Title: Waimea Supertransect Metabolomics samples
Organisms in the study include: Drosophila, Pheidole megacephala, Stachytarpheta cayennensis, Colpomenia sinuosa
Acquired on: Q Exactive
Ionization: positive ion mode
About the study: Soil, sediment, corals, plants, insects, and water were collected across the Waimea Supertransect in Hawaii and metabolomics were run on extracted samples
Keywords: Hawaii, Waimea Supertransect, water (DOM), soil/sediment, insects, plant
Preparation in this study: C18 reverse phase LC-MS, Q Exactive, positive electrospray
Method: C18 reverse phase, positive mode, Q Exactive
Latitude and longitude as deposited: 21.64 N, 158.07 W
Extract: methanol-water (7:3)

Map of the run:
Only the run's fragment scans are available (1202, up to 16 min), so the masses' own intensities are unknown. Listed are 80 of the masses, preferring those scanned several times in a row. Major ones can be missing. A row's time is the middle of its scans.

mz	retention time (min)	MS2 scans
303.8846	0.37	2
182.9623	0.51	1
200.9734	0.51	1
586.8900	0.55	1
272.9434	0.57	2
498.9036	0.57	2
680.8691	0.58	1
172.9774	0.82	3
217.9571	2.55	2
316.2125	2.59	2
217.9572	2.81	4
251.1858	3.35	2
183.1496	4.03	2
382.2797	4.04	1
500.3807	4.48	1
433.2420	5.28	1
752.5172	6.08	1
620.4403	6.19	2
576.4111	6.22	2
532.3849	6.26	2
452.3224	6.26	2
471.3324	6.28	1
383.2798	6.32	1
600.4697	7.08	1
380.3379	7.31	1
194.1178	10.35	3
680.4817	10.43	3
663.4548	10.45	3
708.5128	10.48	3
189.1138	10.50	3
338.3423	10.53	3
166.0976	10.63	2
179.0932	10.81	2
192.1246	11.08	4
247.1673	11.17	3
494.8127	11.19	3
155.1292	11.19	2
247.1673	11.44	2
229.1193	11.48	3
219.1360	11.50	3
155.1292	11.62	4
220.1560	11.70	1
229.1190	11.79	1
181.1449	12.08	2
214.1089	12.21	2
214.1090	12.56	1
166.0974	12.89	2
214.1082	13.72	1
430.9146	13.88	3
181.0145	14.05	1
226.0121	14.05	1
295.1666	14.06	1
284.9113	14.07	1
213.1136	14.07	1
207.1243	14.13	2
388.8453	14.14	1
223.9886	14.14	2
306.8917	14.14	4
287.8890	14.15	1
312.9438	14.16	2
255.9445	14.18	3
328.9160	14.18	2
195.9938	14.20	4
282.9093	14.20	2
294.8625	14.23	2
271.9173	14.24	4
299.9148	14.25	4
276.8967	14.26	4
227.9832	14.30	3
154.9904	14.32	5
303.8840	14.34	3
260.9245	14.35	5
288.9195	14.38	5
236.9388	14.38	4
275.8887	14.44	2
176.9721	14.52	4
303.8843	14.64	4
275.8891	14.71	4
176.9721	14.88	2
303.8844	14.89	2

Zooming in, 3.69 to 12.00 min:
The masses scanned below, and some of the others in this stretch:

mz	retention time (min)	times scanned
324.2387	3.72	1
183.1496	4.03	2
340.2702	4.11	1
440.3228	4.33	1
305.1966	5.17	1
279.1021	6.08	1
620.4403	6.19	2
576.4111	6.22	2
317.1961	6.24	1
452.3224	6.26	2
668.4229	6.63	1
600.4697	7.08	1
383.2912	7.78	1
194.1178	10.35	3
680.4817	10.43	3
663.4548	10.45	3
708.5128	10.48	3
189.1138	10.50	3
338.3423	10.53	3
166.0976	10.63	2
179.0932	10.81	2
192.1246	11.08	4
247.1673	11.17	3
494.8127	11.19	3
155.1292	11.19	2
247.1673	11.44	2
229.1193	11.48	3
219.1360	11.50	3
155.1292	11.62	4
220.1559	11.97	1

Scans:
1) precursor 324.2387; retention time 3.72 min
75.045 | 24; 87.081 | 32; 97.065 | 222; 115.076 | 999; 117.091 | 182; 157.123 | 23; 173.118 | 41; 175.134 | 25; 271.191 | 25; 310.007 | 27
Composition C15H34NO6+; not identified further. Confidence 1.00.
Fragment ions: m/z 173.118 C9H17O3+; m/z 117.091 C6H13O2+; m/z 115.076 C6H11O2+; m/z 97.065 C6H9O+

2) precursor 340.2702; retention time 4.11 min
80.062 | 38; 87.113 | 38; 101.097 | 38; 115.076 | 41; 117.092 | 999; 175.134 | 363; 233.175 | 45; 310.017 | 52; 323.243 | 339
Likely formula C16H34O6 ([M+NH4]+, ion C16H38NO6+). Confidence 0.98. Likely class: Organooxygen compounds.
Fragment ions: m/z 323.243 C16H35O6+ (NH3 lost); m/z 175.134 C9H19O3+; m/z 117.092 C6H13O2+; m/z 115.076 C6H11O2+
Possible structures for C16H34O6 [M+NH4]+ (probability): COCC(C)OCC(C)OCC(C)OCC(C)OCC(C)O 17%; COCCCOCCCOCCCOCCCOCCCO (in silico) 14%; COC(C)COC(C)COC(C)COC(C)COC(C)CO 12%; other 57%

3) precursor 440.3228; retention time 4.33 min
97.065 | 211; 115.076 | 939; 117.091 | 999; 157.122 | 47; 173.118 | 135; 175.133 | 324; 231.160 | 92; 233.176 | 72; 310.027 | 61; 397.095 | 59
Likely formula C21H42O8 ([M+NH4]+, ion C21H46NO8+). Confidence 0.97.
Fragment ions: m/z 233.176 C12H25O4+; m/z 231.160 C12H23O4+; m/z 175.133 C9H19O3+; m/z 173.118 C9H17O3+; m/z 117.091 C6H13O2+; m/z 115.076 C6H11O2+; m/z 97.065 C6H9O+
Possible structures for C21H42O8 [M+NH4]+ (probability): CC(O)COC(C)COC(C)COC(C)COC(C)COC(C)COCC1CO1 (in silico) 13%; other 87%

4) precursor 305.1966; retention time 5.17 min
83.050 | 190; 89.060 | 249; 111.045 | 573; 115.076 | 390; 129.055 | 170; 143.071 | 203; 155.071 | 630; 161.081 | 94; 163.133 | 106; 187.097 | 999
Likely formula C15H28O6 ([M+H]+, ion C15H29O6+). Confidence 1.00. Likely class: Fatty Acyls.
Fragment ions: m/z 187.097 C9H15O4+; m/z 163.133 C8H19O3+; m/z 161.081 C7H13O4+; m/z 155.071 C8H11O3+; m/z 143.071 C7H11O3+; m/z 129.055 C6H9O3+; m/z 115.076 C6H11O2+; m/z 111.045 C6H7O2+; m/z 89.060 C4H9O2+; m/z 83.050 C5H7O+

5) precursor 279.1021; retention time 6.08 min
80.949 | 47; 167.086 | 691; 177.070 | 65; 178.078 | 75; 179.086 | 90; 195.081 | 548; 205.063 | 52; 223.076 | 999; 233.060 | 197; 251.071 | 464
Composition C18H15O3+; not identified further. Confidence 1.00.
Fragment ions: m/z 251.071 C16H11O3+ (C2H4 lost); m/z 233.060 C16H9O2+ (C2H6O lost); m/z 223.076 C15H11O2+ (C3H4O lost); m/z 195.081 C14H11O+ (C4H4O2 lost); m/z 179.086 C14H11+; m/z 177.070 C14H9+; m/z 167.086 C13H11+

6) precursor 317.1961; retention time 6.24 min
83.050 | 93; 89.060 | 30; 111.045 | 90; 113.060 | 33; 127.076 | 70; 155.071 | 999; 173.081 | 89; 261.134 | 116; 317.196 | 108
Ion formula probably C16H29O6+. Confidence 0.81.
Fragment ions: m/z 317.196 precursor; m/z 261.134 C12H21O6+ (C4H8 lost); m/z 173.081 C8H13O4+; m/z 155.071 C8H11O3+; m/z 127.076 C7H11O2+; m/z 111.045 C6H7O2+; m/z 83.050 C5H7O+

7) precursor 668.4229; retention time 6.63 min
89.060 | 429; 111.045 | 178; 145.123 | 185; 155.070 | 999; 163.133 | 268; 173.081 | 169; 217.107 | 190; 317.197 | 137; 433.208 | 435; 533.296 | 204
Likely formula C32H58O13 ([M+NH4]+, ion C32H62NO13+). Confidence 0.98. Likely class: Carboxylic acids and derivatives.
Fragment ions: m/z 317.197 C16H29O6+; m/z 173.081 C8H13O4+; m/z 163.133 C8H19O3+; m/z 155.070 C8H11O3+; m/z 145.123 C8H17O2+; m/z 111.045 C6H7O2+; m/z 89.060 C4H9O2+
Possible structures for C32H58O13 [M+NH4]+ (probability): CCCCOCCOCCOC(=O)CCCCC(=O)OCCOCCOC(=O)CCCCC(=O)OCCOCCOCCCC (in silico) 20%; other 80%

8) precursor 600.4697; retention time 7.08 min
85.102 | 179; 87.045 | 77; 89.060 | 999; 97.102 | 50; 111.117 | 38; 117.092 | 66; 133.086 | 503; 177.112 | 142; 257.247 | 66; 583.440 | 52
Likely formula C30H62O10 ([M+NH4]+, ion C30H66NO10+). Confidence 0.96. Likely class: Organooxygen compounds.
Fragment ions: m/z 177.112 C8H17O4+; m/z 133.086 C6H13O3+; m/z 117.092 C6H13O2+; m/z 97.102 C7H13+; m/z 89.060 C4H9O2+; m/z 87.045 C4H7O2+; m/z 85.102 C6H13+
Possible structures for C30H62O10 [M+NH4]+ (probability): CCCCCCCCCCOCC(C)OCC(C)OCCOCCOCCOCCOCCOCCOCCO 51%; Polidocanol, CCCCCCCCCCCCOCCOCCOCCOCCOCCOCCOCCOCCOCCO 3%; other 46%

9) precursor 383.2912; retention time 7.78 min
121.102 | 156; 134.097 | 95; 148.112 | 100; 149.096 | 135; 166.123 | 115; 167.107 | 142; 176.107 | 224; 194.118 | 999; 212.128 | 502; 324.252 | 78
Likely formula C21H35NO4 ([M+NH4]+, ion C21H39N2O4+). Confidence 0.98.
Fragment ions: m/z 212.128 C11H18NO3+; m/z 194.118 C11H16NO2+; m/z 176.107 C11H14NO+; m/z 167.107 C10H15O2+; m/z 166.123 C10H16NO+; m/z 149.096 C10H13O+; m/z 148.112 C10H14N+; m/z 134.097 C9H12N+; m/z 121.102 C9H13+

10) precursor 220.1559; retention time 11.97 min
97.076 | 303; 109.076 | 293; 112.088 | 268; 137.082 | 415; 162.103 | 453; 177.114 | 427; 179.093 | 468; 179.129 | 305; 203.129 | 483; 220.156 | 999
Composition C11H18N5+; not identified further. This ion alone may not settle the call. Confidence 0.97.
Fragment ions: m/z 220.156 precursor; m/z 203.129 C11H15N4+ (NH3 lost); m/z 162.103 C9H12N3+ (C2H6N2 lost); m/z 137.082 C6H9N4+ (C5H9N lost); m/z 112.088 C5H10N3+; m/z 109.076 C6H9N2+; m/z 97.076 C5H9N2+

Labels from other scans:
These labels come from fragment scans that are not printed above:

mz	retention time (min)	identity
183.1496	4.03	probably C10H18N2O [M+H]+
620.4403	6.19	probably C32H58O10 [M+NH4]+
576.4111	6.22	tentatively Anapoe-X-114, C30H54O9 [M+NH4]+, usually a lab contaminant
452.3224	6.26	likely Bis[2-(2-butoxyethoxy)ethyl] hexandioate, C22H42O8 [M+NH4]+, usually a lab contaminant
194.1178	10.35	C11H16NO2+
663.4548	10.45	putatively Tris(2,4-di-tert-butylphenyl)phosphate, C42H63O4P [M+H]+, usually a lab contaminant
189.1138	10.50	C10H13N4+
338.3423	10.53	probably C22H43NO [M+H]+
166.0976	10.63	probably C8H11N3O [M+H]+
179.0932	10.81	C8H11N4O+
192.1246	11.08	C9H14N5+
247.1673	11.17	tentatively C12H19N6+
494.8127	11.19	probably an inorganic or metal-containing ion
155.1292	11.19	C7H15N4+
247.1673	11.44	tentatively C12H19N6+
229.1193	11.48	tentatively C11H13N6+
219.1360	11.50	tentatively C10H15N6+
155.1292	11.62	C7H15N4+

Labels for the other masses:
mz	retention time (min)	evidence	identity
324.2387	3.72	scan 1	C15H34NO6+
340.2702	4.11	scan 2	probably C16H34O6 [M+NH4]+
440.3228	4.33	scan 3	probably C21H42O8 [M+NH4]+
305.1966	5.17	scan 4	probably C15H28O6 [M+H]+
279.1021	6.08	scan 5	C18H15O3+
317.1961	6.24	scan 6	tentatively C16H29O6+
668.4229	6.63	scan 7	probably C32H58O13 [M+NH4]+
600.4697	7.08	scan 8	probably C30H62O10 [M+NH4]+, in a PEG-type series, so probably a contaminant
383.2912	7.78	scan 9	probably C21H35NO4 [M+NH4]+
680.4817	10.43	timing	probably [M+NH4]+ of the molecule that gives 663.4548 (putatively Tris(2,4-di-tert-butylphenyl)phosphate), usually a lab contaminant
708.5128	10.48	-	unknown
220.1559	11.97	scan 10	probably C11H18N5+

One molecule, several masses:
- At 10.45 min, 2 masses probably come from one molecule, putatively Tris(2,4-di-tert-butylphenyl)phosphate (C42H63O4P), usually a lab contaminant: 663.4548 [M+H]+ and 680.4817 [M+NH4]+.